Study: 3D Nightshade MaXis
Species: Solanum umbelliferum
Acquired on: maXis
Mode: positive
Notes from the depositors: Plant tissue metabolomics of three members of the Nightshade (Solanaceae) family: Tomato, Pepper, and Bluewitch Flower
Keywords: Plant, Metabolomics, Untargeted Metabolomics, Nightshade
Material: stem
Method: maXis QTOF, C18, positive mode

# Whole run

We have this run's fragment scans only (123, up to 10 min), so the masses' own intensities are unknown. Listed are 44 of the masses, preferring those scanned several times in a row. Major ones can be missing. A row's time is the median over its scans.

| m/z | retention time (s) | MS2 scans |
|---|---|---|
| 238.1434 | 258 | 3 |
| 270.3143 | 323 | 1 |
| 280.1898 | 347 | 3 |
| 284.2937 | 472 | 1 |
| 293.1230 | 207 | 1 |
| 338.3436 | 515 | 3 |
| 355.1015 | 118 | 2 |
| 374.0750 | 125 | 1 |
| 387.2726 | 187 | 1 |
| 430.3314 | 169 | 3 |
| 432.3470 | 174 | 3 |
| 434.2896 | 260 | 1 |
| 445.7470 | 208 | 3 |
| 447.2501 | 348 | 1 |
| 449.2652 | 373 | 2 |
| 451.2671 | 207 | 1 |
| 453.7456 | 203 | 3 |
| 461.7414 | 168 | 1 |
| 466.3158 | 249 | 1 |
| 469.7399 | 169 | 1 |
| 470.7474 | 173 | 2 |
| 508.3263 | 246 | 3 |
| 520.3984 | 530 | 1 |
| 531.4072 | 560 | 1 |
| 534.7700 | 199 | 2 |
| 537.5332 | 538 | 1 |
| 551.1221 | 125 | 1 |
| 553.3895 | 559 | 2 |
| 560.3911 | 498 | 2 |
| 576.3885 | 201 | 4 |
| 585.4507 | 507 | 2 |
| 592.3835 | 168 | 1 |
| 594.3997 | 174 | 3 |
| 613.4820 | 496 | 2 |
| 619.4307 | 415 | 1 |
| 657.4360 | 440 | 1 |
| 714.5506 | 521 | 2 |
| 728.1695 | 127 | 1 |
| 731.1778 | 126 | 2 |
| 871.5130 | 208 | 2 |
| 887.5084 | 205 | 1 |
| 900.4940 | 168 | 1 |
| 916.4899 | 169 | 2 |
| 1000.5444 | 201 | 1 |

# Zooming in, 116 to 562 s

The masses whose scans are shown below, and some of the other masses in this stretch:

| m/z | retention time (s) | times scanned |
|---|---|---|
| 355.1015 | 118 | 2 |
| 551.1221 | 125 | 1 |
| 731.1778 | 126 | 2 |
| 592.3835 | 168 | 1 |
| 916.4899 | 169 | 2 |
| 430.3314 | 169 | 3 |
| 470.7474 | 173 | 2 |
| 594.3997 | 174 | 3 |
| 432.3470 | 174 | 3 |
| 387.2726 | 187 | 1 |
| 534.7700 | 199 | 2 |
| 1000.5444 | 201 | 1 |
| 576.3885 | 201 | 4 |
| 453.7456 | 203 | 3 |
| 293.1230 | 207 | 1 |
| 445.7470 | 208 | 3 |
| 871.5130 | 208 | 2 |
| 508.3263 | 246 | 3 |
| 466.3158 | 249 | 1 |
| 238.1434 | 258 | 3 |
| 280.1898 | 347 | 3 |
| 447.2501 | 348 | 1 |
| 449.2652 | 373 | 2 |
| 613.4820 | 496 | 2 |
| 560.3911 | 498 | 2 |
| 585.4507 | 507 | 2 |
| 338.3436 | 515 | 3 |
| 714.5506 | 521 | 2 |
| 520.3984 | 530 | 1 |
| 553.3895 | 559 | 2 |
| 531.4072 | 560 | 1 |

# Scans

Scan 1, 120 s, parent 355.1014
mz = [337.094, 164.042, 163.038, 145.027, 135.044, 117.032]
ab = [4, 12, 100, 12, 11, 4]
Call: Level 2: Chlorogenic Acid | C16H18O9 | [M+H]+ | O=C(C=Cc1ccc(O)c(O)c1)OC1CC(O)(C(=O)O)CC(O)C1O The isomer Cryptochlorogenic acid (O=C(C=Cc1ccc(O)c(O)c1)OC1C(O)CC(O)(C(=O)O)CC1O) fits about as well. (Organic oxygen compounds / Organooxygen compounds).
Fragment ions: 135.044 C8H7O2+; 145.027 C9H5O2+; 163.038 C9H7O3+ (C7H12O6 lost)

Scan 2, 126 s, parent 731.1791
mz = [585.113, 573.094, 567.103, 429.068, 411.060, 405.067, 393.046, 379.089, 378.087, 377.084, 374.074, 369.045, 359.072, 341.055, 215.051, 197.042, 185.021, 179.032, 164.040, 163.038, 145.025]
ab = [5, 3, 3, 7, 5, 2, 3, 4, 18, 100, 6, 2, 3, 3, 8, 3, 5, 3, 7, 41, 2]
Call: Composition C32H36NaO18+; not identified further.
Fragment ions: 163.038 C9H7O3+; 185.021 C9H6NaO3+; 215.051 C7H12NaO6+; 411.060 C10H19O17+; 429.068 C17H17O13+; 585.113 C24H25O17+ (C8H11NaO lost)

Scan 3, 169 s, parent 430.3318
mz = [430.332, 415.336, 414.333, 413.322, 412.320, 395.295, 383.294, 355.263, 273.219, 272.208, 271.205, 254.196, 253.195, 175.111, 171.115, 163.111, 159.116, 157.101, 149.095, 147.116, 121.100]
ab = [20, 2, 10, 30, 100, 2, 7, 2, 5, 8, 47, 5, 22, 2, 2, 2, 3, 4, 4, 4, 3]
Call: Composition C27H44NO3+; not identified further. Class: Steroids and steroid derivatives.
Fragment ions: 149.095 C10H13O+; 253.195 C19H25+ (C8H19NO3 lost); 271.205 C19H27O+ (C8H17NO2 lost); 273.219 C19H29O+ (C8H15NO2 lost); 383.294 C26H39O2+ (CH5NO lost); 412.320 C27H42NO2+ (H2O lost); 430.332 C27H44NO3+ (precursor)

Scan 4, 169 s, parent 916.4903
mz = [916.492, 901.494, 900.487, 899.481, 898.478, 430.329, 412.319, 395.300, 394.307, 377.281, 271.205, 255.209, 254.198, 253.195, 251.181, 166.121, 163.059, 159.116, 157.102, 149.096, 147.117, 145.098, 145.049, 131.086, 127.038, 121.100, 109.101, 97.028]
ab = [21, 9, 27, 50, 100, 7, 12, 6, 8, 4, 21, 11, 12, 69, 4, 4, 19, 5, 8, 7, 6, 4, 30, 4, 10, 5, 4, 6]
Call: Ion C45H74NO18+, likely [M+H]+ of C45H73NO18; structure open. Class: Steroids and steroid derivatives.
Fragment ions: 97.028 C5H5O2+; 121.100 C9H13+; 127.038 C6H7O3+; 145.049 C6H9O4+; 147.117 C11H15+; 149.096 C10H13O+; 157.102 C12H13+; 159.116 C12H15+; 253.195 C19H25+; 255.209 C19H27+; 271.205 C19H27O+; 395.300 C20H43O7+; 412.319 C27H42NO2+; 898.478 C45H72NO17+ (H2O lost); 916.492 C45H74NO18+ (precursor)
Candidates for C45H73NO18 [M+H]+, with the chance of each: CC1CNC2(OC3CC4C5CC=C6CC(OC7OC(CO)C(OC8OC(CO)C(O)C(O)C8OC8OC(CO)C(O)C(O)C8O)C(O)C7O)CCC6(C)C5CCC4(C)C3C2C)C(O)C1 (in silico) 0.11; CC1CNC2(OC3CC4C5CC=C6CC(OC7OC(CO)C(O)C(OC8OC(CO)C(O)C(O)C8O)C7OC7OC(CO)C(O)C(O)C7O)CCC6(C)C5CCC4(C)C3C2C)C(O)C1 (in silico) 0.08; none of these 0.81

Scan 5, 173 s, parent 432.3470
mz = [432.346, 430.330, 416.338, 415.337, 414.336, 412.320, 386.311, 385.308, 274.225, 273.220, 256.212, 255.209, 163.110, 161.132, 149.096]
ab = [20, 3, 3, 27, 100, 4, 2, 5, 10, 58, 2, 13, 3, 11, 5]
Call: Level 3: related to the [M+H]+ ion of 22,26-Imino-5alpha-cholestan-3beta,16beta-diol, CC1CCC(C(C)C2C(O)CC3C4CCC5CC(O)CCC5(C)C4CCC32C)NC1, with +O -H2 (+13.9793 Da). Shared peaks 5, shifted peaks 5. That gives C27H45NO3 ([M+H]+). Most simply CH2 oxidized to a carbonyl, position undetermined. The scaffold is a hypothesis.
Fragment ions: 161.132 C12H17+; 255.209 C19H27+ (C8H19NO3 lost); 273.220 C19H29O+ (C8H17NO2 lost); 414.336 C27H44NO2+ (H2O lost); 432.346 C27H46NO3+ (precursor)

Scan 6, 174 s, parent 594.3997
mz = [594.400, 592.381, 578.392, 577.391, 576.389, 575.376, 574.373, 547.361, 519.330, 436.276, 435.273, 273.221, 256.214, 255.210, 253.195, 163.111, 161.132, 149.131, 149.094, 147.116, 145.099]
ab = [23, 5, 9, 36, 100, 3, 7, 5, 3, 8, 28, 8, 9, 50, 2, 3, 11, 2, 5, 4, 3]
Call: Ion C33H56NO8+, likely [M+H]+ of C33H55NO8; structure open. Class: Steroids and steroid derivatives.
Fragment ions: 161.132 C12H17+; 255.210 C19H27+; 273.221 C19H29O+; 435.273 C25H39O6+ (C8H17NO2 lost); 547.361 C32H51O7+ (CH5NO lost); 576.389 C33H54NO7+ (H2O lost); 594.400 C33H56NO8+ (precursor)
Candidates for C33H55NO8 [M+H]+, with the chance of each: CC1CNC2(OC3CC4C5CCC6CC(OC7OC(CO)C(O)C(O)C7O)CCC6(C)C5CCC4(C)C3C2C)C(O)C1 (in silico) 0.18; none of these 0.82

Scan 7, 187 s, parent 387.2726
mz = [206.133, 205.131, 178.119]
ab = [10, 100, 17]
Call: Composition C20H36N4NaO2+; not identified further.
Fragment ions: 178.119 C9H17NNaO+; 205.131 C10H18N2NaO+ (C10H18N2O lost)

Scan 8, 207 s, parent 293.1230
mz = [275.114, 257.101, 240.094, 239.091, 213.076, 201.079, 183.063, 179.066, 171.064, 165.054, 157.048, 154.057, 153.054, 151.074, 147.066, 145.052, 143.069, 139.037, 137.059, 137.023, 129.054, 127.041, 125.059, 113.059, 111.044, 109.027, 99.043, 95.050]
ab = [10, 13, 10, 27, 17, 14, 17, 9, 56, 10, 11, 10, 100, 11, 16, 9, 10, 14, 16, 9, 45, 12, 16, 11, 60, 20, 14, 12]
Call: Composition C12H21O8+; not identified further.
Fragment ions: 95.050 C6H7O+ (C6H14O7 lost); 109.027 C6H5O2+; 111.044 C6H7O2+ (C6H14O6 lost); 113.059 C6H9O2+ (C6H12O6 lost); 125.059 C7H9O2+ (C5H12O6 lost); 129.054 C6H9O3+ (C6H12O5 lost); 137.023 C7H5O3+; 137.059 C8H9O2+; 147.066 C6H11O4+ (C6H10O4 lost); 151.074 C9H11O2+; 153.054 C8H9O3+; 157.048 C7H9O4+ (C5H12O4 lost); 165.054 C9H9O3+; 171.064 C8H11O4+ (C4H10O4 lost); 213.076 C10H13O5+; 239.091 C12H15O5+ (3 H2O lost); 257.101 C12H17O6+ (2 H2O lost); 275.114 C12H19O7+ (H2O lost)

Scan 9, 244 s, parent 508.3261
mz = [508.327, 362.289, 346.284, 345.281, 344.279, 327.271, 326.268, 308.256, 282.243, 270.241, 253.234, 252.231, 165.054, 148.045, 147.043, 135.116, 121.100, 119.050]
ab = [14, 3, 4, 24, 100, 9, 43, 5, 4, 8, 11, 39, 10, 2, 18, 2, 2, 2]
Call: Tentative composition C28H46NO7+.
Fragment ions: 147.043 C9H7O2+; 165.054 C9H9O3+; 252.231 C16H30NO+; 270.241 C16H32NO2+; 282.243 C17H32NO2+; 308.256 C19H34NO2+; 326.268 C19H36NO3+ (C9H10O4 lost); 344.279 C19H38NO4+ (C9H8O3 lost); 508.327 C28H46NO7+ (precursor)

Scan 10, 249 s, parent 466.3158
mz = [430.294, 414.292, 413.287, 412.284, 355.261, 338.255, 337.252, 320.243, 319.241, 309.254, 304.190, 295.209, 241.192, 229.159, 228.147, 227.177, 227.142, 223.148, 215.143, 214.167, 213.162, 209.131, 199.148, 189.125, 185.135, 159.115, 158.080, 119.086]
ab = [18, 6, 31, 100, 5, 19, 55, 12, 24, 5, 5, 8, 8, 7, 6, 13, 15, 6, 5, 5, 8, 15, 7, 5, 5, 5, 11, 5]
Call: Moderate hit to glycocholic acid, CC(CCC(=O)NCC(=O)O)C1CCC2C3C(O)CC4CC(O)CCC4(C)C3CC(O)C12C; C26H43NO6 as [M+H]+. The formula is firmer than the structure. The spectrum does not separate it from glycohyocholic acid (CC(CCC(=O)NCC(=O)O)C1CCC2C3C(O)C(O)C4CC(O)CCC4(C)C3CCC12C). Compound class: Lipids and lipid-like molecules / Steroids and steroid derivatives.
Fragment ions: 199.148 C15H19+; 209.131 C16H17+; 223.148 C17H19+; 227.142 C16H19O+; 227.177 C17H23+; 229.159 C16H21O+; 295.209 C14H31O6+ (C12H13N lost); 319.241 C24H31+; 337.252 C24H33O+; 412.284 C26H38NO3+ (3 H2O lost); 430.294 C26H40NO4+ (2 H2O lost)

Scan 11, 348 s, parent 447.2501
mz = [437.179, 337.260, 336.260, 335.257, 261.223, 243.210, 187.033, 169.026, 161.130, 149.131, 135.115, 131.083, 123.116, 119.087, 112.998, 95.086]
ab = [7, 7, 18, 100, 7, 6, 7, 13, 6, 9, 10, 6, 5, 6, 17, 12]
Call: Ion C22H40O7P+, likely [M+H]+ of C22H39O7P; structure open. Class: Glycerophospholipids.
Fragment ions: 95.086 C7H11+; 112.998 CH6O4P+; 119.087 C9H11+; 123.116 C9H15+; 169.026 C4H10O5P+; 243.210 C18H27+; 261.223 C18H29O+ (C4H11O6P lost); 335.257 C21H35O3+ (CH5O4P lost)
Candidates for C22H39O7P [M+H]+, with the chance of each: CCC=CCC=CCC=CCCCCCCCC(=O)OCC(O)COP(=O)(O)OC (in silico) 0.20; CCC=CCC=CCC=CCCCCCCCC(=O)OC(CO)COP(=O)(O)OC (in silico) 0.03; none of these 0.77

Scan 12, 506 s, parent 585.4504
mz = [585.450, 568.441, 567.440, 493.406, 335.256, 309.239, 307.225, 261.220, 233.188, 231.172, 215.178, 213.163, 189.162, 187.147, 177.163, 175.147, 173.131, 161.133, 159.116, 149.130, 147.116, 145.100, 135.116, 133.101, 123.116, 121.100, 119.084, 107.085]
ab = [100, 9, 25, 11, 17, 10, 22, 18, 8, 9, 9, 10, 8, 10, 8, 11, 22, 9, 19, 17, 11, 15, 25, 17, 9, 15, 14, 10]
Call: Tentative composition C37H61O5+.
Fragment ions: 107.085 C8H11+; 119.084 C9H11+; 121.100 C9H13+; 123.116 C9H15+; 133.101 C10H13+; 135.116 C10H15+; 145.100 C11H13+; 147.116 C11H15+; 159.116 C12H15+; 161.133 C12H17+; 173.131 C13H17+; 175.147 C13H19+; 177.163 C13H21+; 187.147 C14H19+; 189.162 C14H21+; 213.163 C16H21+; 215.178 C16H23+; 233.188 C16H25O+; 261.220 C18H29O+; 307.225 C19H31O3+; 335.256 C21H35O3+; 493.406 C34H53O2+ (C3H8O3 lost); 567.440 C37H59O4+ (H2O lost); 585.450 C37H61O5+ (precursor)

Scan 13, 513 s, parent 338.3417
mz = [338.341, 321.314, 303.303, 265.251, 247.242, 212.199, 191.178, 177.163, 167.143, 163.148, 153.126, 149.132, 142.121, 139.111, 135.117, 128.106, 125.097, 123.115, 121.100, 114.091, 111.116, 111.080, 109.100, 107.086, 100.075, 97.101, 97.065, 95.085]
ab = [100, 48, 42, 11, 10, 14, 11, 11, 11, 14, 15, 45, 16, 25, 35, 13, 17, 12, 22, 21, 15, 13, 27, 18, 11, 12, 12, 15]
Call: Lipid FA 22:1 amide (C22H43NO, [M+H]+); chains and positions are not fixed.
Fragment ions: 95.085 C7H11+; 97.065 C6H9O+; 97.101 C7H13+; 100.075 C5H10NO+; 107.086 C8H11+; 109.100 C8H13+; 111.080 C7H11O+; 111.116 C8H15+; 114.091 C6H12NO+; 125.097 C8H13O+; 128.106 C7H14NO+; 135.117 C10H15+; 139.111 C9H15O+ (C13H29N lost); 142.121 C8H16NO+ (C14H28 lost); 149.132 C11H17+; 153.126 C10H17O+ (C12H27N lost); 163.148 C12H19+; 167.143 C11H19O+ (C11H25N lost); 177.163 C13H21+; 265.251 C18H33O+ (C4H11N lost); 303.303 C22H39+ (H2O + NH3 lost); 321.314 C22H41O+ (NH3 lost); 338.341 C22H44NO+ (precursor)

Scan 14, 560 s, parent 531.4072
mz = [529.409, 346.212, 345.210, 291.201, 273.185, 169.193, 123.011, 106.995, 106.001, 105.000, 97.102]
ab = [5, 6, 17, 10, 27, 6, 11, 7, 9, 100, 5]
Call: C30H58O5S, [M+H]+: CCCCCCCCCCCCOC(=O)CCSCCC(=O)OCCCCCCC(O)CCCCC or an isomer (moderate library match). Branching and double-bond position are not determined by this spectrum.
Fragment ions: 97.102 C7H13+; 105.000 C3H5O2S+; 123.011 C3H7O3S+; 273.185 C18H25O2+; 291.201 C15H31O3S+; 345.210 C18H33O4S+ (C12H26O lost)

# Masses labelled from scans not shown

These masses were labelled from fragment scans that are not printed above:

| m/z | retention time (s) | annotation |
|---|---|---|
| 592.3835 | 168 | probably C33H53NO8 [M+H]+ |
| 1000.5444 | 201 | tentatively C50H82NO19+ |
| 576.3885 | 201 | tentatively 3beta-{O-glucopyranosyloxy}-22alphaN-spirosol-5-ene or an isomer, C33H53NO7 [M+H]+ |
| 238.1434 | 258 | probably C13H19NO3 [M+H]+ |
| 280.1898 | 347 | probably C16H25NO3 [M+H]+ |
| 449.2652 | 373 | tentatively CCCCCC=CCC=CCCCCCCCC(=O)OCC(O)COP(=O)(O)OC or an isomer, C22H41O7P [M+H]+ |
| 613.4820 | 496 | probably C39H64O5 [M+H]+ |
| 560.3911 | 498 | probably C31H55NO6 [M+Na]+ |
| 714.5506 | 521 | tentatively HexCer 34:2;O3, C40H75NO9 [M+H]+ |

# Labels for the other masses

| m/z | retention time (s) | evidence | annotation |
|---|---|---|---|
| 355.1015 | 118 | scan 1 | putatively Chlorogenic Acid or an isomer, C16H18O9 [M+H]+ |
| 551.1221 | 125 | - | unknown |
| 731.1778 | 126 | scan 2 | C32H36NaO18+ |
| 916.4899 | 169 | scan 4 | probably C45H73NO18 [M+H]+ |
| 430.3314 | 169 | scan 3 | C27H44NO3+ |
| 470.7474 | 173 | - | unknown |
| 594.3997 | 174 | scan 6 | probably C33H55NO8 [M+H]+ |
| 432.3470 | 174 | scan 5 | probably C27H45NO3 [M+H]+ |
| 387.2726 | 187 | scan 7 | C20H36N4NaO2+ |
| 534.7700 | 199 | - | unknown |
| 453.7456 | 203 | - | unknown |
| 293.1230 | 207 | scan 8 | C12H21O8+ |
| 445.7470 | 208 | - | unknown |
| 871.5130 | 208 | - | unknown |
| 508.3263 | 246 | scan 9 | tentatively C28H46NO7+ |
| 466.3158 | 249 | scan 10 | tentatively glycocholic acid or an isomer, C26H43NO6 [M+H]+ |
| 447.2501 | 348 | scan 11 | probably C22H39O7P [M+H]+ |
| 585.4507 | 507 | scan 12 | tentatively C37H61O5+ |
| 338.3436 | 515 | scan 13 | FA 22:1 amide, C22H43NO [M+H]+, usually a lab contaminant |
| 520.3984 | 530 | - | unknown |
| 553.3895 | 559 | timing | probably [M+Na]+ of the molecule that gives 531.4072 (tentatively CCCCCCCCCCCCOC(=O)CCSCCC(=O)OCCCCCCC(O)CCCCC or an isomer), usually a lab contaminant |
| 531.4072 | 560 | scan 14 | tentatively CCCCCCCCCCCCOC(=O)CCSCCC(=O)OCCCCCCC(O)CCCCC or an isomer, C30H58O5S [M+H]+, usually a lab contaminant |

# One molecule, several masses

- At 560 s, 2 masses probably come from one molecule, tentatively CCCCCCCCCCCCOC(=O)CCSCCC(=O)OCCCCCCC(O)CCCCC or an isomer (C30H58O5S), usually a lab contaminant: 531.4072 [M+H]+ and 553.3895 [M+Na]+.